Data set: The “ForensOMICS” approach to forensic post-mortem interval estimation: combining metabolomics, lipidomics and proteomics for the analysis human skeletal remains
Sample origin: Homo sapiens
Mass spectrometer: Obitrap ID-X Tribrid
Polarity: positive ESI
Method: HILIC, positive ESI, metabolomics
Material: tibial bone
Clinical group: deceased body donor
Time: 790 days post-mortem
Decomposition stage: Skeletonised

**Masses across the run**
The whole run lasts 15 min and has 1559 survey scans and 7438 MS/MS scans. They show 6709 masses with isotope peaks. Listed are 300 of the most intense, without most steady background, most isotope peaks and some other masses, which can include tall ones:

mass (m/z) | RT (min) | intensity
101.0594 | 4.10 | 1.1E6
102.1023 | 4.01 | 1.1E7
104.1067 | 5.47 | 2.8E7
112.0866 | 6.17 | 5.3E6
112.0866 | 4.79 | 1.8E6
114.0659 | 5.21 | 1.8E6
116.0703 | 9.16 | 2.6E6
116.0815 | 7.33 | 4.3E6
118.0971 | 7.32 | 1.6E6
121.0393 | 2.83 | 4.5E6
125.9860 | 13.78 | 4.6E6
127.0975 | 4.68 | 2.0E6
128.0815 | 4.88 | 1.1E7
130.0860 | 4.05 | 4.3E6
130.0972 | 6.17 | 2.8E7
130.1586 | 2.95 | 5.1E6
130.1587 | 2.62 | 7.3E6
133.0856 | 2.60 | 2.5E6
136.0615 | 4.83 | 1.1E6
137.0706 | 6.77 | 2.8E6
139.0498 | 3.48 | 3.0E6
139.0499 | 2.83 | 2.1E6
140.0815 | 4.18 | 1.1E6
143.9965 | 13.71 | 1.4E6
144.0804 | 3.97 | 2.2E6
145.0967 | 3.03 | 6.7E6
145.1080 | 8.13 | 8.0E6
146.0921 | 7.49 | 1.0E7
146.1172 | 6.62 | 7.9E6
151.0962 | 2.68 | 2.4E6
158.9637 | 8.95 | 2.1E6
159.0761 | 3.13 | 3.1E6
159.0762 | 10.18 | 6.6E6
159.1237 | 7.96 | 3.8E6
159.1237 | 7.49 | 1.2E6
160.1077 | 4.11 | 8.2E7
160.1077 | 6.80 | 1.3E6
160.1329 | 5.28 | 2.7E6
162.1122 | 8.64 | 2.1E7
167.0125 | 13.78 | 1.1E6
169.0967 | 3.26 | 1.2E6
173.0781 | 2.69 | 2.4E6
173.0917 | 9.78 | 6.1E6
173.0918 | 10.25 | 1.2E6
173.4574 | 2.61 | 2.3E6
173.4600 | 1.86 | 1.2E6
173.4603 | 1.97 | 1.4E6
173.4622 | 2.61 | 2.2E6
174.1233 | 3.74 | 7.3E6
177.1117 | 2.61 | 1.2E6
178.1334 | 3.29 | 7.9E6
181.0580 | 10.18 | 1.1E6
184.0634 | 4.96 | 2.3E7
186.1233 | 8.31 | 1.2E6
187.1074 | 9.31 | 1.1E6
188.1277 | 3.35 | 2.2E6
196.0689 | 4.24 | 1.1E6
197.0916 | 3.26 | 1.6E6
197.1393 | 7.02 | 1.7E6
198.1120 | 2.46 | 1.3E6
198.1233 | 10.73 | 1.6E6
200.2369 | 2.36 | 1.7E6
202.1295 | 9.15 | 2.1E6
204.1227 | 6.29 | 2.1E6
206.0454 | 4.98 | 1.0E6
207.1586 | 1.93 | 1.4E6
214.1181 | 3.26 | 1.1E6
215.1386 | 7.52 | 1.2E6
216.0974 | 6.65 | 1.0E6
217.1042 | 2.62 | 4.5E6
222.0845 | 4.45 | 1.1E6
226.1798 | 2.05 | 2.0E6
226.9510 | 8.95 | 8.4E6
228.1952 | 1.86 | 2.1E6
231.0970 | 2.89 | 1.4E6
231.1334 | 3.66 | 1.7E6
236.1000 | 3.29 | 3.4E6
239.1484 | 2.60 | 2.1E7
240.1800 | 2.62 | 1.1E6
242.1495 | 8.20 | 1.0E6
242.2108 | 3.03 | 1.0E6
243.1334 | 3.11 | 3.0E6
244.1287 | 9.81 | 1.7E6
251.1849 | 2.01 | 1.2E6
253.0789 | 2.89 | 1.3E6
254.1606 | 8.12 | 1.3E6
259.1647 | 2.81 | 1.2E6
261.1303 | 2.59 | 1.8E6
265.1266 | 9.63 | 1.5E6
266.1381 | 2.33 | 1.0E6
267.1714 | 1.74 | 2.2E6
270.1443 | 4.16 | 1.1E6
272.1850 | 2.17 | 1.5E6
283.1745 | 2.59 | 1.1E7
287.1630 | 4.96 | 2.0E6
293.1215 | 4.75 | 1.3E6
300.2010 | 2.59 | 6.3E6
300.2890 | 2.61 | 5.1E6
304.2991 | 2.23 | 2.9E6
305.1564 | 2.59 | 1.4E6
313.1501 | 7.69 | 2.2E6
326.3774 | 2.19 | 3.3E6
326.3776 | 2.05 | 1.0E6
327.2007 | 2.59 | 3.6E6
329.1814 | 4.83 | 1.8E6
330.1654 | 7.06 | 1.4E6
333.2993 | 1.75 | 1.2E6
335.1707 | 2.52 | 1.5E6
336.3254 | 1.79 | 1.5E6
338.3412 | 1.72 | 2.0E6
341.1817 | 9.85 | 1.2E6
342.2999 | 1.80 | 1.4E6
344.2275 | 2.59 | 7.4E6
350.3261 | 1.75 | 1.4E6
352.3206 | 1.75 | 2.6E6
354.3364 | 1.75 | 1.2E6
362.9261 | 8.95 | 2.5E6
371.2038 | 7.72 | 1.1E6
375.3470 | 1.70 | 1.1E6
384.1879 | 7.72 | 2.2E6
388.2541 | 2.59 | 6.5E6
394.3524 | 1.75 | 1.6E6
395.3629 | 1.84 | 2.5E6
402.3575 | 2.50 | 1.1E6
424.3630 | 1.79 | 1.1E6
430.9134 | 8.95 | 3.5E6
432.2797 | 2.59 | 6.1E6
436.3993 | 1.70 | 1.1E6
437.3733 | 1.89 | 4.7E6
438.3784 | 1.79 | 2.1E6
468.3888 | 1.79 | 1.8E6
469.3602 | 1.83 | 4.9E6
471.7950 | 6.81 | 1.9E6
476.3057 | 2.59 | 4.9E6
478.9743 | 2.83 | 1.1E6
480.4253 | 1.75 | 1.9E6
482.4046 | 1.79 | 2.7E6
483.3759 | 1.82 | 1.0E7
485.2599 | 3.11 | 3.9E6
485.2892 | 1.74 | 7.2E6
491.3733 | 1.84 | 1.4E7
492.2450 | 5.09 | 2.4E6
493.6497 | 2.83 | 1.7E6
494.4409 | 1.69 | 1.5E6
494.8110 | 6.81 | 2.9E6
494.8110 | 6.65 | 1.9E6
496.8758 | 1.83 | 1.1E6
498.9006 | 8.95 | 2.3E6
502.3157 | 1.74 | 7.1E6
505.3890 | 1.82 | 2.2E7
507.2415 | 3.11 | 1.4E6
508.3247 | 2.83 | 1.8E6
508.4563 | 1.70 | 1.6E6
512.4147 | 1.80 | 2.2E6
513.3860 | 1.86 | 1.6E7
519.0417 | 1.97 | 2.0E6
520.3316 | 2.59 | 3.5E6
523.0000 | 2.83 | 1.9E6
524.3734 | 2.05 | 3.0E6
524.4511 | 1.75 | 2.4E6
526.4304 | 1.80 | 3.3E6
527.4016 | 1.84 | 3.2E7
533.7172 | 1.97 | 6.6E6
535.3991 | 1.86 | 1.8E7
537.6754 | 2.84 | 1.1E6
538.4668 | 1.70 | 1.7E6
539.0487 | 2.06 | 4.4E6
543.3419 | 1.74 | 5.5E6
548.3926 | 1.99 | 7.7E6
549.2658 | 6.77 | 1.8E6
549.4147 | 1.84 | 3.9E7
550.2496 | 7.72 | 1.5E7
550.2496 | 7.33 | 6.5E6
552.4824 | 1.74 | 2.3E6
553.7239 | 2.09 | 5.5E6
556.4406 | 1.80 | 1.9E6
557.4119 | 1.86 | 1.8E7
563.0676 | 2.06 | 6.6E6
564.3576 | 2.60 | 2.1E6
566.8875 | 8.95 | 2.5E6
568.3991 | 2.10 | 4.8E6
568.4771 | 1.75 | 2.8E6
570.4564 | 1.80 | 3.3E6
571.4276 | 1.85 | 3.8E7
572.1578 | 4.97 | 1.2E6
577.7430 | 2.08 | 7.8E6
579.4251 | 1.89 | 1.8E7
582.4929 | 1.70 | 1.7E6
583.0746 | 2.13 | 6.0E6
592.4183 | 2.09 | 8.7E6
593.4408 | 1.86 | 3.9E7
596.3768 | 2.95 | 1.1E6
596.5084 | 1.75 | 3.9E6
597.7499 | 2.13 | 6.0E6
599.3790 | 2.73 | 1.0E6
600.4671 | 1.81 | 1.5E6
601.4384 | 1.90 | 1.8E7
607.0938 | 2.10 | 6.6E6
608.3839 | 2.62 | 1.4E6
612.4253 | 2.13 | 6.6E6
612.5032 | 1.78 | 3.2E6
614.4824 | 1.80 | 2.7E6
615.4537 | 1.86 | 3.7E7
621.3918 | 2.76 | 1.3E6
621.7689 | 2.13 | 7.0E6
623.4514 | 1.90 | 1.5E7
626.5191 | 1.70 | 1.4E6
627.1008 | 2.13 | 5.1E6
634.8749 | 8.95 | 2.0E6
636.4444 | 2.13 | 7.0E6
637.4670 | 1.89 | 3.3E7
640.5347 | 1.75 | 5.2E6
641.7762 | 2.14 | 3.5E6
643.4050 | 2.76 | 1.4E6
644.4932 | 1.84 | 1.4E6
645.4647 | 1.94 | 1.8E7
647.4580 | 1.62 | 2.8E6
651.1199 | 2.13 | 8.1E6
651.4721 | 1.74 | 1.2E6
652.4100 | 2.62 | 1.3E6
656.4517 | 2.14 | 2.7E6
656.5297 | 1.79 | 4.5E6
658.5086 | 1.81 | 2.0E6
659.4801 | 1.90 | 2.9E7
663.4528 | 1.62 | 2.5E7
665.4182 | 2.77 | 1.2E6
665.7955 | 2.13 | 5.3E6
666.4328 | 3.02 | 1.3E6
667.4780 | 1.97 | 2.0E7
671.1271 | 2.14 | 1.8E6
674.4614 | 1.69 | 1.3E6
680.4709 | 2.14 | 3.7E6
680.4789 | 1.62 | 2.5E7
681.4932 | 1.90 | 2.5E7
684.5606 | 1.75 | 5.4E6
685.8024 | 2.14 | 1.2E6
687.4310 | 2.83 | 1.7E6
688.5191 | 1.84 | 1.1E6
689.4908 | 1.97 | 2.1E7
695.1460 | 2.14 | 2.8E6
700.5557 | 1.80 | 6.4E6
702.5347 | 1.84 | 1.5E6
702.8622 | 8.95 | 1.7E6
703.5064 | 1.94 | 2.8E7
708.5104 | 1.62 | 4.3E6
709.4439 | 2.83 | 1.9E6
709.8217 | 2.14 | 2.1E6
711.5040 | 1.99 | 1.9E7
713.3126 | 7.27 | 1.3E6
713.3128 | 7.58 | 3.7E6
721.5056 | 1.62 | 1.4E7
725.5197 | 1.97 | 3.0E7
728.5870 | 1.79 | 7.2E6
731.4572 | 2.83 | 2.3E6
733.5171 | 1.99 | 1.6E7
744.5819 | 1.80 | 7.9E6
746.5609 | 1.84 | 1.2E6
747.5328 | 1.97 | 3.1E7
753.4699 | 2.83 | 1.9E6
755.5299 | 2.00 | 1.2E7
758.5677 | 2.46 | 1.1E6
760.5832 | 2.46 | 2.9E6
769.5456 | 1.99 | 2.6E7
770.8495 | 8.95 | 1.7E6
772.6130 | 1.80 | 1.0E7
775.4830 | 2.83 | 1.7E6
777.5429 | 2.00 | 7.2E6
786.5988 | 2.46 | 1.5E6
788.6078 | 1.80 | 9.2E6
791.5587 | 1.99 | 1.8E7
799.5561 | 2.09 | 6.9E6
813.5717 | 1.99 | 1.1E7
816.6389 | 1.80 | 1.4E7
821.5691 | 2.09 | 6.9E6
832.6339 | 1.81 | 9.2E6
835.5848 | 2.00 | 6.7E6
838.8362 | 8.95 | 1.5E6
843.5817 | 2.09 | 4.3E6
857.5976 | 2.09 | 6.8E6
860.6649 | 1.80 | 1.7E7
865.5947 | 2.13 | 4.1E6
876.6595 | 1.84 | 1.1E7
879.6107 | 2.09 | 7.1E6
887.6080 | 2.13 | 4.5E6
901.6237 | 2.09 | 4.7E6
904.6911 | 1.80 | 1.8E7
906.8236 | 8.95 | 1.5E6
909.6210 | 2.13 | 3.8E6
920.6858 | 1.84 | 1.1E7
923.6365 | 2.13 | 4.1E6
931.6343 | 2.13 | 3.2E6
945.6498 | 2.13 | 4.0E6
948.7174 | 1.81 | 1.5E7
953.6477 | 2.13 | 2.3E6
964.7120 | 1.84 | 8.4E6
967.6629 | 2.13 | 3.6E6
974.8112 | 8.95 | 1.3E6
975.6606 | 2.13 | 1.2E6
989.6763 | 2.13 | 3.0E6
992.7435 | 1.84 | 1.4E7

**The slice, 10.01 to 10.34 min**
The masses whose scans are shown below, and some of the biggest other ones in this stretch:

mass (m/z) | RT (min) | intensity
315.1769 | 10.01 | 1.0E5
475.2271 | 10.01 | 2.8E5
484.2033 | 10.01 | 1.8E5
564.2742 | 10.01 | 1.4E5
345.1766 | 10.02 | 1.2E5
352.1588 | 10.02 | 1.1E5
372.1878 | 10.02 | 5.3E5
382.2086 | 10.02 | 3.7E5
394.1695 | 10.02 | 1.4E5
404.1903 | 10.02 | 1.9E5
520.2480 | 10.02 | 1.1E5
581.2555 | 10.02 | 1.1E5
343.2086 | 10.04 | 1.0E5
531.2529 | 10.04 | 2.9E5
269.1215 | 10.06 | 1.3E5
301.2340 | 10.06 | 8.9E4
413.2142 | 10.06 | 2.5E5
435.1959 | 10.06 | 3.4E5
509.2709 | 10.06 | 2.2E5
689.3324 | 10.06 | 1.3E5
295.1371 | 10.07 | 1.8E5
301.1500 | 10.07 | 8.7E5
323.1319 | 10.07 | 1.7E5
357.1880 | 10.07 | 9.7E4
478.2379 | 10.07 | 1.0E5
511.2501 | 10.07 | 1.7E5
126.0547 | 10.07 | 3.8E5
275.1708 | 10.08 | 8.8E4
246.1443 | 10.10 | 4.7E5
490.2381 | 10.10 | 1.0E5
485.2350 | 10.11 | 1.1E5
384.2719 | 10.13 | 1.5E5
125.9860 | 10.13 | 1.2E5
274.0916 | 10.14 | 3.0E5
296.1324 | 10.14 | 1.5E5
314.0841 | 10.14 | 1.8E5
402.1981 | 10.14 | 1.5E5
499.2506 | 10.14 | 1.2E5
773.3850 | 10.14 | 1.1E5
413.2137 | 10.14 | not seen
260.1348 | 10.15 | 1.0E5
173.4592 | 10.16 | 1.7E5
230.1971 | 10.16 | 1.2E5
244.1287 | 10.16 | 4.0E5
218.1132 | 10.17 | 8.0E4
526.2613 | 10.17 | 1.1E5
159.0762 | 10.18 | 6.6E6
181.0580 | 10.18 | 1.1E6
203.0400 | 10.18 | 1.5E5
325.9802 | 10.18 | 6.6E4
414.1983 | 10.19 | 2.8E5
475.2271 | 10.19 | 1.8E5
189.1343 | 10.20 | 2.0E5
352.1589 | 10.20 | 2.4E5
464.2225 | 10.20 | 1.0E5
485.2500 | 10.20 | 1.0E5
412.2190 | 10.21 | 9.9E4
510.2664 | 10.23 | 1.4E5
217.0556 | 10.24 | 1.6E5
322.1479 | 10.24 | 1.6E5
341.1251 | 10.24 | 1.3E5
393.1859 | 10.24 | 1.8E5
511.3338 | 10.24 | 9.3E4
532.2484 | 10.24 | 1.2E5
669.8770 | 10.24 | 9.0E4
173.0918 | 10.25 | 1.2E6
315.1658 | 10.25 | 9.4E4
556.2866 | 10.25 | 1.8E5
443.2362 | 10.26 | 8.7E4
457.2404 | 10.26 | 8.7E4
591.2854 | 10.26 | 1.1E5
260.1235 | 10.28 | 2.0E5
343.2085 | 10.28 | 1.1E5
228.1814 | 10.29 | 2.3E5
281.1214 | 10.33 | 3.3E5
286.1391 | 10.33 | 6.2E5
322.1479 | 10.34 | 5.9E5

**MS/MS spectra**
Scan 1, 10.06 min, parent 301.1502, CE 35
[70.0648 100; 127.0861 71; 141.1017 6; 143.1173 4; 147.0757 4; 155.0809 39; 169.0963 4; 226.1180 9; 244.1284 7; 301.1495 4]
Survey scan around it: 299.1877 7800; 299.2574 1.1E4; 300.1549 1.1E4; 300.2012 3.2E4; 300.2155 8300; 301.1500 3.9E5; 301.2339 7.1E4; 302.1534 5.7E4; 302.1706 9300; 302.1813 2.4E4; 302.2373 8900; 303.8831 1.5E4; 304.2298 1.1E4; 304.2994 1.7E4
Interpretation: Assigned ions: 244.1284 C10H18N3O4+, 226.1180 C10H16N3O3+, 155.0809 C7H11N2O2+, 141.1017 C7H13N2O+, 127.0861 C6H11N2O+, 70.0648 C4H8N+. C12H21N4O5+; most likely C12H20N4O5 as [M+H]+. No structure assigned. (p = 0.99).
Ranked candidates for C12H20N4O5 [M+H]+: CC(NC(=O)C1CCCN1C(=O)CN)C(=O)NCC(=O)O (in silico), p=0.14; not listed, p=0.86

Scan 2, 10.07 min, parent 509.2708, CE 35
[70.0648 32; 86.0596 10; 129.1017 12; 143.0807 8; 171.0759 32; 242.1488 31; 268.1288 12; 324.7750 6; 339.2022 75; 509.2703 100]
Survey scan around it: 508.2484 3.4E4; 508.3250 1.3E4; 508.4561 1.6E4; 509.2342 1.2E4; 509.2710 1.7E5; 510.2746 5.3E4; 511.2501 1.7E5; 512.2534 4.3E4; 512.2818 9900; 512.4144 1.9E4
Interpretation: Fragments: 339.2022 C16H27N4O4+, 268.1288 C12H18N3O4+, 242.1488 C11H20N3O3+, 171.0759 C7H11N2O3+, 129.1017 C6H13N2O+, 70.0648 C4H8N+. Best ion formula, uncertain: C23H37N6O7+. (p = 0.61)

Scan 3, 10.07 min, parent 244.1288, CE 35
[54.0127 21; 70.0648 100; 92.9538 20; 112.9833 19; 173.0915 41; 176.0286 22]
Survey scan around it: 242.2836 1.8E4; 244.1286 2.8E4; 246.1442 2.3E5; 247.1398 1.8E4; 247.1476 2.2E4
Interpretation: Peaks explained: 173.0915 C7H13N2O3+, 70.0648 C4H8N+. Best ion formula, uncertain: C10H18N3O4+. (p = 0.73).
Ranked candidates for C10H17N3O4 [M+H]+: Pro-Gly-Ala, CC(NC(=O)CNC(=O)C1CCCN1)C(=O)O, p=0.05; Ala-Pro-Gly, CC(N)C(=O)N1CCCC1C(=O)NCC(=O)O, p=0.05; CNCC(=O)N1CCCC1C(=O)NCC(=O)O (in silico), p=0.03; not listed, p=0.87

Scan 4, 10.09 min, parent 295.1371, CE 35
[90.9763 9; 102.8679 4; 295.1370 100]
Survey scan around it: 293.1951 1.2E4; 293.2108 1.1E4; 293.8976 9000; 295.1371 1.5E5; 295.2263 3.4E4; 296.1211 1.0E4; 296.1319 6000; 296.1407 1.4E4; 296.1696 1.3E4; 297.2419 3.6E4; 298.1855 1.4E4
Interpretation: Best ion formula, uncertain: C11H20N4NaO4+. Another ion of the same compound would help confirm this.

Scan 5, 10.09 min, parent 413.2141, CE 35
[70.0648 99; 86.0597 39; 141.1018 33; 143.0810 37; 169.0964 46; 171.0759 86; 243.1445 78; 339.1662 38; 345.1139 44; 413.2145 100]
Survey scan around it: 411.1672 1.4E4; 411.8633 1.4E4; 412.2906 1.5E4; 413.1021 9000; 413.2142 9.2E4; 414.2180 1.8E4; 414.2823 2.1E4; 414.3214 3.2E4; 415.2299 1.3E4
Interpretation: Fragments: 243.1445 C10H19N4O3+, 171.0759 C7H11N2O3+, 70.0648 C4H8N+. C17H29N6O6+; most likely C17H28N6O6 as [M+H]+. No structure assigned. (p = 0.79)

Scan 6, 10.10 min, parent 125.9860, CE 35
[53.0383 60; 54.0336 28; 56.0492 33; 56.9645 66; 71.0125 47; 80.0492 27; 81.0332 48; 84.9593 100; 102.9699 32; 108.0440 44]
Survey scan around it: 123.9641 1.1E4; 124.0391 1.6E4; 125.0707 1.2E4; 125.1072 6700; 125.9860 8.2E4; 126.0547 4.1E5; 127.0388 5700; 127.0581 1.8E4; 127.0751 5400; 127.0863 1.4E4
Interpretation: Unknown. The spectrum may be mixed.

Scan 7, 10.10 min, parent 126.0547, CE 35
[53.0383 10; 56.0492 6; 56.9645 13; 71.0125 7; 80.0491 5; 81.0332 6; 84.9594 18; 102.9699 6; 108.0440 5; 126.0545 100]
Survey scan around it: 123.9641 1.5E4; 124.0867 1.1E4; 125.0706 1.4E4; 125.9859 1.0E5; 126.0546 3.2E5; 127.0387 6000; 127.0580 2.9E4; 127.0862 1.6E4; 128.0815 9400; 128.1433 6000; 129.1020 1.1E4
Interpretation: Peaks explained: 81.0332 C5H5O+, 71.0125 C3H3O2+, 56.0492 C3H6N+, 53.0383 C4H5+. C6H8NO2+; most likely C6H7NO2 as [M+H]+. No structure assigned. (p = 0.80).
Ranked candidates for C6H7NO2 [M+H]+: 7-methyl-4H-1,4-oxazepin-5-one, CC1=CC(=O)NC=CO1, p=0.09; 2-methyl-4H-1,4-oxazepin-5-one, CC1=CNC(=O)C=CO1, p=0.06; Cc1occc(=O)c1N (in silico), p=0.04; 2-methyl-1,4-oxazepin-6-ol, CC1=CN=CC(O)=CO1, p=0.03; Cc1c(N)occc1=O (in silico), p=0.03; not listed, p=0.75

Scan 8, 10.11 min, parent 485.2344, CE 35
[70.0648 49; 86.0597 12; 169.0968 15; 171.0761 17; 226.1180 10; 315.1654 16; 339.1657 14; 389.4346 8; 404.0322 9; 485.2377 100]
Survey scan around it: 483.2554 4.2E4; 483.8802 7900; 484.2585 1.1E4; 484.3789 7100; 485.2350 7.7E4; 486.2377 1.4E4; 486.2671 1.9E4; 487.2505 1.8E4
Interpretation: Unassigned.

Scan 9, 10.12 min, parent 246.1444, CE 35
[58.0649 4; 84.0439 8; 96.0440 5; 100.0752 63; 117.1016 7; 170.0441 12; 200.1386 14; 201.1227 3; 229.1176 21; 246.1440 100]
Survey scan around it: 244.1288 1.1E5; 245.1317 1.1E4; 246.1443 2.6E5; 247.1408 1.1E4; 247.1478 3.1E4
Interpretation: Assigned product ions: 229.1176 C10H17N2O4+, 200.1386 C9H18N3O2+, 100.0752 C5H10NO+. The ion is C10H20N3O4+. (p = 0.90)

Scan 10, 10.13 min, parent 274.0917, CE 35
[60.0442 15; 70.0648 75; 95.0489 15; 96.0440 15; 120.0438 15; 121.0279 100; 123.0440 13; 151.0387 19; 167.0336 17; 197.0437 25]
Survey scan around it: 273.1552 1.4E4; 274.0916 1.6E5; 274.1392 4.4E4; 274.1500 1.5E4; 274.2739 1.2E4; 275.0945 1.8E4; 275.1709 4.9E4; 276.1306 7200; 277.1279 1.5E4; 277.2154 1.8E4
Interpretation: Assigned product ions: 197.0437 C9H9O5+, 151.0387 C8H7O3+, 121.0279 C7H5O2+, 70.0648 C4H8N+. The ion is C11H16NO7+. (p = 1.00)

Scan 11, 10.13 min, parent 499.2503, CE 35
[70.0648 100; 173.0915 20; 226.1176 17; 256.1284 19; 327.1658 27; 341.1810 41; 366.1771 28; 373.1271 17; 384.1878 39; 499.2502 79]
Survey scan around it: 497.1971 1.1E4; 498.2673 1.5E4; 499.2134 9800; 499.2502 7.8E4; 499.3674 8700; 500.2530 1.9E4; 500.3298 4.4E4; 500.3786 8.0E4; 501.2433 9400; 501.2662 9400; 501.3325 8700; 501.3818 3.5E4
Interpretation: No confident match or formula.

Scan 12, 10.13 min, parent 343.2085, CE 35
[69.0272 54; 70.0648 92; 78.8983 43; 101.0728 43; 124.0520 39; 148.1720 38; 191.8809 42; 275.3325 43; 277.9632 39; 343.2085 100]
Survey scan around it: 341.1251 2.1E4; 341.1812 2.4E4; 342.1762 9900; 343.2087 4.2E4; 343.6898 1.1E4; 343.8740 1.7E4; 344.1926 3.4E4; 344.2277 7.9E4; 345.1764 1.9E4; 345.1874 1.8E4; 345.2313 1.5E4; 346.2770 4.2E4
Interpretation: Best ion formula, uncertain: C14H27N6O4+. A better scan would help confirm this. Some main peaks are unassigned, so the spectrum may be mixed.

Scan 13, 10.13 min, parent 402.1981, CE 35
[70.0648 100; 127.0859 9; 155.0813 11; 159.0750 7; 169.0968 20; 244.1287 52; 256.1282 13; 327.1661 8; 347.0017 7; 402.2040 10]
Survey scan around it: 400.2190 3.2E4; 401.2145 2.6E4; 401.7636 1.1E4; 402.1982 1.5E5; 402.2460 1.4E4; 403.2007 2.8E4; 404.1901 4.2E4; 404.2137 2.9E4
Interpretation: Peaks explained: 244.1287 C10H18N3O4+, 70.0648 C4H8N+. C16H28N5O7+; most likely C16H27N5O7 as [M+H]+. No structure assigned. (p = 0.96) Class: Polypeptides.

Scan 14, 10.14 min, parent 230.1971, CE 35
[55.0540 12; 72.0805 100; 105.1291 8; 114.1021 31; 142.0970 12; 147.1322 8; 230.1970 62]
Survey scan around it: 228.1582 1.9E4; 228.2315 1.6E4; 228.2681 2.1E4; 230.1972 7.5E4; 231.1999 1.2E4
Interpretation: Assigned product ions: 114.1021 C5H12N3+, 72.0805 C4H10N+. C10H24N5O+; most likely C10H23N5O as [M+H]+. No structure assigned. (p = 0.98).
Ranked candidates for C10H23N5O [M+H]+: CC(C)C(N)C(=O)NCCCCNC(=N)N (in silico), p=0.15; CC(C)C(NC(=O)C(N)CCCN)C(=N)N, p=0.04; N=C(NCCCCN)NCCCCNC=O (in silico), p=0.03; not listed, p=0.78

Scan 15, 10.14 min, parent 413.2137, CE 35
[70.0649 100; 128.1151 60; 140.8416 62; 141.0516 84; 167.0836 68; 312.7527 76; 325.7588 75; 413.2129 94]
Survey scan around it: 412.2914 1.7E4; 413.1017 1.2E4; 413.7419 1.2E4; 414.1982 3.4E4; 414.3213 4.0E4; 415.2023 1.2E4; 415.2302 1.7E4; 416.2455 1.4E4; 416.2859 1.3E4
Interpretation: Best ion formula, uncertain: C17H29N6O6+. A better scan would help confirm this.

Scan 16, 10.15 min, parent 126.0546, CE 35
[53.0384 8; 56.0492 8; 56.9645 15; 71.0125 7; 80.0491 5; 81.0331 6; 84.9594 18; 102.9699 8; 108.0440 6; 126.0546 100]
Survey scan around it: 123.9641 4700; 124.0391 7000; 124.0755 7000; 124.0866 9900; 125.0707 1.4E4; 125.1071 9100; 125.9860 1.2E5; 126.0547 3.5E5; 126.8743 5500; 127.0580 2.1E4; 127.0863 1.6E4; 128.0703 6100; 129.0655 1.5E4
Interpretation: Assigned ions: 56.0492 C3H6N+, 53.0384 C4H5+. C6H8NO2+; most likely C6H7NO2 as [M+H]+. No structure assigned. (p = 0.80).
Ranked candidates for C6H7NO2 [M+H]+: 7-methyl-4H-1,4-oxazepin-5-one, CC1=CC(=O)NC=CO1, p=0.09; 2-methyl-4H-1,4-oxazepin-5-one, CC1=CNC(=O)C=CO1, p=0.06; Cc1occc(=O)c1N (in silico), p=0.04; 2-methyl-1,4-oxazepin-6-ol, CC1=CN=CC(O)=CO1, p=0.03; Cc1c(N)occc1=O (in silico), p=0.03; not listed, p=0.75

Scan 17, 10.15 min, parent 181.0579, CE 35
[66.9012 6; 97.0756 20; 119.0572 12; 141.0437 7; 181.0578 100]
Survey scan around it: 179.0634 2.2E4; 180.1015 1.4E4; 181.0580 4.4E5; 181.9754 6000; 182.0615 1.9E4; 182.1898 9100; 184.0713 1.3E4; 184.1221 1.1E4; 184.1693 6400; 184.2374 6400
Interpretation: Assigned product ions: 119.0572 C5H8N2Na+, 97.0756 C5H9N2+. Best ion formula, uncertain: C6H10N2NaO3+. (p = 0.64)

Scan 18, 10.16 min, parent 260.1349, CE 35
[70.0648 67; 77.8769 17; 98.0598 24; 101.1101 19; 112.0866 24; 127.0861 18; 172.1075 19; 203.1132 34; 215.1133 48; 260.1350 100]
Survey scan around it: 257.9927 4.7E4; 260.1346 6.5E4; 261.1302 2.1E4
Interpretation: Mass differences fit CH3NO to 215.1133.

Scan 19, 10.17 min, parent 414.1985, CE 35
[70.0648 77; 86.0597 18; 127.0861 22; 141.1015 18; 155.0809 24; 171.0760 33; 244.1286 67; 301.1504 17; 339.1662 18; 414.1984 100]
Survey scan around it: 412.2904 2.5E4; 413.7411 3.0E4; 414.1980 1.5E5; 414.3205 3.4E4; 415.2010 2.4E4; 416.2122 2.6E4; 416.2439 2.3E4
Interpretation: Fragment formulas: 244.1286 C10H18N3O4+, 171.0760 C7H11N2O3+, 155.0809 C7H11N2O2+, 127.0861 C6H11N2O+, 86.0597 C4H8NO+, 70.0648 C4H8N+. C17H28N5O7+; most likely C17H27N5O7 as [M+H]+. No structure assigned. (p = 0.95).
Ranked candidates for C17H27N5O7 [M+H]+: CC(NC(=O)C1CCCN1C(=O)CNC(=O)C1CC(O)CN1)C(=O)NCC(=O)O (in silico), p=0.17; not listed, p=0.83

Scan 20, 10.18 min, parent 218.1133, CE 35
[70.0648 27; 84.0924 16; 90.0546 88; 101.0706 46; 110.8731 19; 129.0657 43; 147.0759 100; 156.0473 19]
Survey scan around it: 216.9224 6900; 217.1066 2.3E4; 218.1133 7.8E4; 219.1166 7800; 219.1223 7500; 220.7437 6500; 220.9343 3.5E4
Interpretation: Fragment formulas: 147.0759 C5H11N2O3+, 129.0657 C5H9N2O2+, 101.0706 C4H9N2O+, 90.0546 C3H8NO2+. C8H16N3O4+; most likely C8H15N3O4 as [M+H]+. No structure assigned. (p = 0.95)

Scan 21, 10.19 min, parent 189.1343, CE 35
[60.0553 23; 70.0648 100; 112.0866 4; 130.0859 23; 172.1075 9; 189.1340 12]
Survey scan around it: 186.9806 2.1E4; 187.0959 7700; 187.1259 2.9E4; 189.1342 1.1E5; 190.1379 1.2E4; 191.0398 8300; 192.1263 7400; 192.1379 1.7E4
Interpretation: Assigned product ions: 172.1075 C7H14N3O2+, 130.0859 C6H12NO2+, 112.0866 C5H10N3+, 70.0648 C4H8N+. Level 3: C7H16N4O2 | [M+H]+ | Arginine methyl ester or isomer | O(C)C(=O)C(N)CCCNC(=N)N

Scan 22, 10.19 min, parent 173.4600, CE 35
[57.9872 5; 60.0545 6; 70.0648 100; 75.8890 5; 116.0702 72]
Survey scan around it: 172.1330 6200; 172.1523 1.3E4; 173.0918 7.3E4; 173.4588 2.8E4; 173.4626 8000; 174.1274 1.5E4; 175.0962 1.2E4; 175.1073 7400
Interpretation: No annotation. The spectrum may be mixed.

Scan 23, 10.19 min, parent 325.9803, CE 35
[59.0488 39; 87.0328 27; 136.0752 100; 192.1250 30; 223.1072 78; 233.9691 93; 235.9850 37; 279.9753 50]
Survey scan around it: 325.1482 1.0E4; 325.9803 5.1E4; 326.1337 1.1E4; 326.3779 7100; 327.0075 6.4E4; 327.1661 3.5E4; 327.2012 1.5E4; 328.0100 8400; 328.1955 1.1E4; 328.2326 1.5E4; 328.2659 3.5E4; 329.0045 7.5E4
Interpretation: Likely inorganic or metal-containing ion. A better scan would help confirm this. (p = 0.78)

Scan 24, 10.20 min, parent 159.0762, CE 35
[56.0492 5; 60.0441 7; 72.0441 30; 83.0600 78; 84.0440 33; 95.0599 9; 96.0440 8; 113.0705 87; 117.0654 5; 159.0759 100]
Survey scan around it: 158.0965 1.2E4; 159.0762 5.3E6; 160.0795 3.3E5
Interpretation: Appears at about the same time as scan 17, and the two masses fit one molecule, C6H10N2O3, as [M+Na]+ there and [M+H]+ here. The precursor loses CH2O2 (formic acid (or H2O + CO)) to 113.0705, C2H5NO2 (glycine) to 84.0440, C3H5NO2 (a serine residue) to 72.0441. C6H10N2O3, seen as [M+H]+. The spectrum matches 5-hydroxyectoine, CC1=NC(C(=O)O)C(O)CN1 (MSI level 2).

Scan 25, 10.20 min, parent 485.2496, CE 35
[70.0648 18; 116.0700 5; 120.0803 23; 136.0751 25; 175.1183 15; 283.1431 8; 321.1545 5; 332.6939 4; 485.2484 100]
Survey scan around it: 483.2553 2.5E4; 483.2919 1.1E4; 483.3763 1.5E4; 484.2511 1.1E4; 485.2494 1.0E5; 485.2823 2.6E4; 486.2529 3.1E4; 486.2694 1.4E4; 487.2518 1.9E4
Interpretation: Fragment formulas: 136.0751 C8H10NO+, 120.0803 C8H10N+, 70.0648 C4H8N+. C24H33N6O5+; most likely C24H32N6O5 as [M+H]+. No structure assigned. (p = 0.81).
Ranked candidates for C24H32N6O5 [M+H]+: Tyr-Phe-Arg, NC(N)=NCCCC(NC(=O)C(Cc1ccccc1)NC(=O)C(N)Cc1ccc(O)cc1)C(=O)O, p=0.38; Phe-Tyr-Arg, NC(N)=NCCCC(NC(=O)C(Cc1ccc(O)cc1)NC(=O)C(N)Cc1ccccc1)C(=O)O, p=0.20; Phe-Arg-Tyr, NC(N)=NCCCC(NC(=O)C(N)Cc1ccccc1)C(=O)NC(Cc1ccc(O)cc1)C(=O)O, p=0.06; Arg-Tyr-Phe, NC(N)=NCCCC(N)C(=O)NC(Cc1ccc(O)cc1)C(=O)NC(Cc1ccccc1)C(=O)O, p=0.05; not listed, p=0.31

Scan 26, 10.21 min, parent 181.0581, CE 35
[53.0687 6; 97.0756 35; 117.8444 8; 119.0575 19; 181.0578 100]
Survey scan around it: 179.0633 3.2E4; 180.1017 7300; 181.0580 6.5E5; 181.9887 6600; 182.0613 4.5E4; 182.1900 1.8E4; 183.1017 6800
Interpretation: Appears at about the same time as scan 24, and together they fit one molecule, C6H10N2O3, as [M+H]+ there and [M+Na]+ here. That would make the ion C6H10N2NaO3+.

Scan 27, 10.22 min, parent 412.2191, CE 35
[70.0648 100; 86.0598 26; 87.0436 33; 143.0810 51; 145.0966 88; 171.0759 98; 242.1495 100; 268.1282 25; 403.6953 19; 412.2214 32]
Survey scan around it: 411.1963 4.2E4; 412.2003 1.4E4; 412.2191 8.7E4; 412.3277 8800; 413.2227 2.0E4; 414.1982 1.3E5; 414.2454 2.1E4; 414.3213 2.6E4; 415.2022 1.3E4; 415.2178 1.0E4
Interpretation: Not annotated.

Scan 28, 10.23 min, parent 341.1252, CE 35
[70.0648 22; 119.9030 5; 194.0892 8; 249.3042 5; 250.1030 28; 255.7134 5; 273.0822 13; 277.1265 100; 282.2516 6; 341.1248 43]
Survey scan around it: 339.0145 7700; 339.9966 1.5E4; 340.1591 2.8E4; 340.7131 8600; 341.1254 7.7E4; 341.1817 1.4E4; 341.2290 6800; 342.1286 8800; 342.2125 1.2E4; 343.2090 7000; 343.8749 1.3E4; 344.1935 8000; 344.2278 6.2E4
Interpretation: Peaks explained: 277.1265 C11H18N4NaO3+, 194.0892 C7H13N3NaO2+, 70.0648 C4H8N+. Best ion formula, uncertain: C12H22N4NaO4S+. (p = 0.67).
Ranked candidates for C12H22N4O4S [M+Na]+: CS(=O)CCC(N)C(=O)N1CCCC1C(=O)NCC(N)=O (in silico), p=0.21; not listed, p=0.79

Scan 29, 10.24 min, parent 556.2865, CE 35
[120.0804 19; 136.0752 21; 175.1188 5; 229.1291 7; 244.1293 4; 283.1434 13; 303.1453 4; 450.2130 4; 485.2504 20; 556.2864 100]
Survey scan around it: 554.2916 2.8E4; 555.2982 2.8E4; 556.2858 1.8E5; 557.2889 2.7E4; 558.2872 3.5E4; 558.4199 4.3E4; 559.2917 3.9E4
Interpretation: Fragment formulas: 283.1434 C17H19N2O2+, 136.0752 C8H10NO+, 120.0804 C8H10N+. C27H38N7O6+; most likely C27H37N7O6 as [M+H]+. No structure assigned. (p = 0.96).
Ranked candidates for C27H37N7O6 [M+H]+: CC(NC(=O)C(CCCNC(=N)N)NC(=O)C(Cc1ccc(O)cc1)NC(=O)C(N)Cc1ccccc1)C(=O)O (in silico), p=0.18; not listed, p=0.82

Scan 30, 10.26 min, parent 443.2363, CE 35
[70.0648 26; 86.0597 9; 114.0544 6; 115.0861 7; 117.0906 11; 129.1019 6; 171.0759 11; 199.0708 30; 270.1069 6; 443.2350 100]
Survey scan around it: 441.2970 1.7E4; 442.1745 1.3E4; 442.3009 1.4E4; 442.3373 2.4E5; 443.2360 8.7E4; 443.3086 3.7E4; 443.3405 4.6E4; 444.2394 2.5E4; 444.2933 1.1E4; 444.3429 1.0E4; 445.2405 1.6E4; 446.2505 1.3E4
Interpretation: No confident match or formula.

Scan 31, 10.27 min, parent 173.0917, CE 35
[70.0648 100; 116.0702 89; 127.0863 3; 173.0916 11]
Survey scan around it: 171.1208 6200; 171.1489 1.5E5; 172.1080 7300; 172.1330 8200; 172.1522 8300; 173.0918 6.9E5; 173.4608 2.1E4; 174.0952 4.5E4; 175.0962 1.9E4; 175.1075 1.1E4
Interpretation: Peaks explained: 116.0702 C5H10NO2+, 70.0648 C4H8N+. The ion is C7H13N2O3+. (p = 1.00) Class: Carboxylic acids and derivatives. Possibly formed in the source.

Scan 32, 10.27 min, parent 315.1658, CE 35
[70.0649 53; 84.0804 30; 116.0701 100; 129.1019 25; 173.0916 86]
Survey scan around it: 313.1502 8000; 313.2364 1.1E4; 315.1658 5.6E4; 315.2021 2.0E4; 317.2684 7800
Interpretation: Fragment formulas: 173.0916 C7H13N2O3+, 129.1019 C6H13N2O+, 116.0701 C5H10NO2+, 84.0804 C5H10N+, 70.0649 C4H8N+. C13H23N4O5+; most likely C13H22N4O5 as [M+H]+. No structure assigned. (p = 0.81).
Ranked candidates for C13H22N4O5 [M+H]+: CC(C)C(NC(N)=O)C(=O)NCC(=O)N1CCCC1C(=O)O (in silico), p=0.10; Gln-Ala-Pro, CC(NC(=O)C(N)CCC(N)=O)C(=O)N1CCCC1C(=O)O, p=0.06; not listed, p=0.84

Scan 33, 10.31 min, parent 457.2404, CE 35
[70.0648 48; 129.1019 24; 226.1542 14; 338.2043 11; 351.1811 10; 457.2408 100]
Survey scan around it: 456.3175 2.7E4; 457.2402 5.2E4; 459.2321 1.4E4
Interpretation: No confident match or formula.

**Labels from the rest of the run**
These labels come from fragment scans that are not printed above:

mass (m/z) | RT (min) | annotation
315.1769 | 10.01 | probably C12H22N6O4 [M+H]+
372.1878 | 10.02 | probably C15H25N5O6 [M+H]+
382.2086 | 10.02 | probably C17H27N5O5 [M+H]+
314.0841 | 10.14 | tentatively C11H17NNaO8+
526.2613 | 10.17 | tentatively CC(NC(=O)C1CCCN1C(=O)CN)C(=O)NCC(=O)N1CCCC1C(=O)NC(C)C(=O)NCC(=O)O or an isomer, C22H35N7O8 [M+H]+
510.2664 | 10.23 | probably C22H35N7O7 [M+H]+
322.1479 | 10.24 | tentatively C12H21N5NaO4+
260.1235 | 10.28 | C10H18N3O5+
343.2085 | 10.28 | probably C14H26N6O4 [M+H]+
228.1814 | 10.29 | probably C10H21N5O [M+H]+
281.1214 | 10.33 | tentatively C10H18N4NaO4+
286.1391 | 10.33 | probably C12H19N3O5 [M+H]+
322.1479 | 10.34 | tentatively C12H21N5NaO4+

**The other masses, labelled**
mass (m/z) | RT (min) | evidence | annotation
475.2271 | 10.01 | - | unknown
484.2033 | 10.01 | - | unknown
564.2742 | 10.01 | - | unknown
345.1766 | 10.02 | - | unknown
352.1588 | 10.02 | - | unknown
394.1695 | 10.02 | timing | probably [M+Na]+ of the molecule that gives 372.1878 (C15H25N5O6)
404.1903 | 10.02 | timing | probably [M+Na]+ of the molecule that gives 382.2086 (C17H27N5O5)
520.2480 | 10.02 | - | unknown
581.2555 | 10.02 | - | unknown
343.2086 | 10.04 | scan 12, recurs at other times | tentatively C14H27N6O4+ (the spectrum may be mixed) (perhaps background, or a peak's tail)
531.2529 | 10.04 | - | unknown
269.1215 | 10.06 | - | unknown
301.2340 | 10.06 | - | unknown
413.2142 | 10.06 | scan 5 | probably C17H28N6O6 [M+H]+
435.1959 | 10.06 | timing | probably [M+Na]+ of the molecule that gives 413.2142 (C17H28N6O6)
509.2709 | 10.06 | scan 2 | tentatively C23H37N6O7+
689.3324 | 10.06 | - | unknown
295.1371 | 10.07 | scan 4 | tentatively C11H20N4NaO4+
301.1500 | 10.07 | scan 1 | probably C12H20N4O5 [M+H]+
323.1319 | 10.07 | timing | probably [M+Na]+ of the molecule that gives 301.1500 (C12H20N4O5)
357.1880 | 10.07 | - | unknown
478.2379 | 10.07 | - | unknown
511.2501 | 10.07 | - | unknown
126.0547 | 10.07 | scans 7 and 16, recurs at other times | probably C6H7NO2 [M+H]+ (perhaps background, or a peak's tail)
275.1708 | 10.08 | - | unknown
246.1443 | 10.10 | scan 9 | C10H20N3O4+
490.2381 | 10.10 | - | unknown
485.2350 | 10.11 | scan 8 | unknown
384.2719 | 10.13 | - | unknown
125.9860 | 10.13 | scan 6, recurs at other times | unknown (perhaps background, or a peak's tail)
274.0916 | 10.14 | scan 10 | C11H16NO7+
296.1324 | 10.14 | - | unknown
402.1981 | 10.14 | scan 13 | probably C16H27N5O7 [M+H]+
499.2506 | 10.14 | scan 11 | unknown
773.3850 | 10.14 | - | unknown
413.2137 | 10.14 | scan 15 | tentatively C17H29N6O6+ (not in the survey scan, so doubtful)
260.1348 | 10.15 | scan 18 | unknown
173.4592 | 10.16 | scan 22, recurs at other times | unknown (perhaps background, or a peak's tail)
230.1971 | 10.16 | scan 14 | probably C10H23N5O [M+H]+
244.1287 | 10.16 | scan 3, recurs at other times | tentatively C10H18N3O4+ (perhaps background, or a peak's tail)
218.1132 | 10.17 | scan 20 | probably C8H15N3O4 [M+H]+
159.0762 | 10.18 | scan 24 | putatively 5-hydroxyectoine, C6H10N2O3 [M+H]+
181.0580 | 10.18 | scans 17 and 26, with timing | probably [M+Na]+ of the molecule that gives 159.0762 (putatively 5-hydroxyectoine)
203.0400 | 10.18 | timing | probably [M+2Na-H]+ of the molecule that gives 159.0762 (putatively 5-hydroxyectoine)
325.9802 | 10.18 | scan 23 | probably an inorganic or metal-containing ion
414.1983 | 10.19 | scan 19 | probably C17H27N5O7 [M+H]+
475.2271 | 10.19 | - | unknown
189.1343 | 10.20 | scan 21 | tentatively Arginine methyl ester or an isomer, C7H16N4O2 [M+H]+
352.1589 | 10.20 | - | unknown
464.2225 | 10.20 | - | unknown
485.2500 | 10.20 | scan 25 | probably C24H32N6O5 [M+H]+
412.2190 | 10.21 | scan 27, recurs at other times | unknown (perhaps background, or a peak's tail)
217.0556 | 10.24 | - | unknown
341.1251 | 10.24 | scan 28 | tentatively C12H22N4NaO4S+
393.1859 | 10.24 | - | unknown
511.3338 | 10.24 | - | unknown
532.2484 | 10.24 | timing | probably [M+Na]+ of the molecule that gives 510.2664 (C22H35N7O7)
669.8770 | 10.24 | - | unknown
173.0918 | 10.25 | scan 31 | C7H13N2O3+
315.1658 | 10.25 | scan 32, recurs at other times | probably C13H22N4O5 [M+H]+ (perhaps background, or a peak's tail)
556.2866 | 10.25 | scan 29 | probably C27H37N7O6 [M+H]+
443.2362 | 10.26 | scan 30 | unknown
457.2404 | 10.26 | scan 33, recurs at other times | unknown (perhaps background, or a peak's tail)
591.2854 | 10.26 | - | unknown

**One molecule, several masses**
- At 10.02 min, 2 masses probably come from one molecule, C15H25N5O6: 372.1878 [M+H]+ and 394.1695 [M+Na]+.
- At 10.02 min, 2 masses probably come from one molecule, C17H27N5O5: 382.2086 [M+H]+ and 404.1903 [M+Na]+.
- At 10.06 min, 2 masses probably come from one molecule, C17H28N6O6: 413.2142 [M+H]+ and 435.1959 [M+Na]+.
- At 10.07 min, 2 masses probably come from one molecule, C12H20N4O5: 301.1500 [M+H]+ and 323.1319 [M+Na]+.
- At 10.18 min, 3 masses probably come from one molecule, putatively 5-hydroxyectoine (C6H10N2O3): 159.0762 [M+H]+, 181.0580 [M+Na]+ and 203.0400 [M+2Na-H]+.
- At 10.23 min, 2 masses probably come from one molecule, C22H35N7O7: 510.2664 [M+H]+ and 532.2484 [M+Na]+.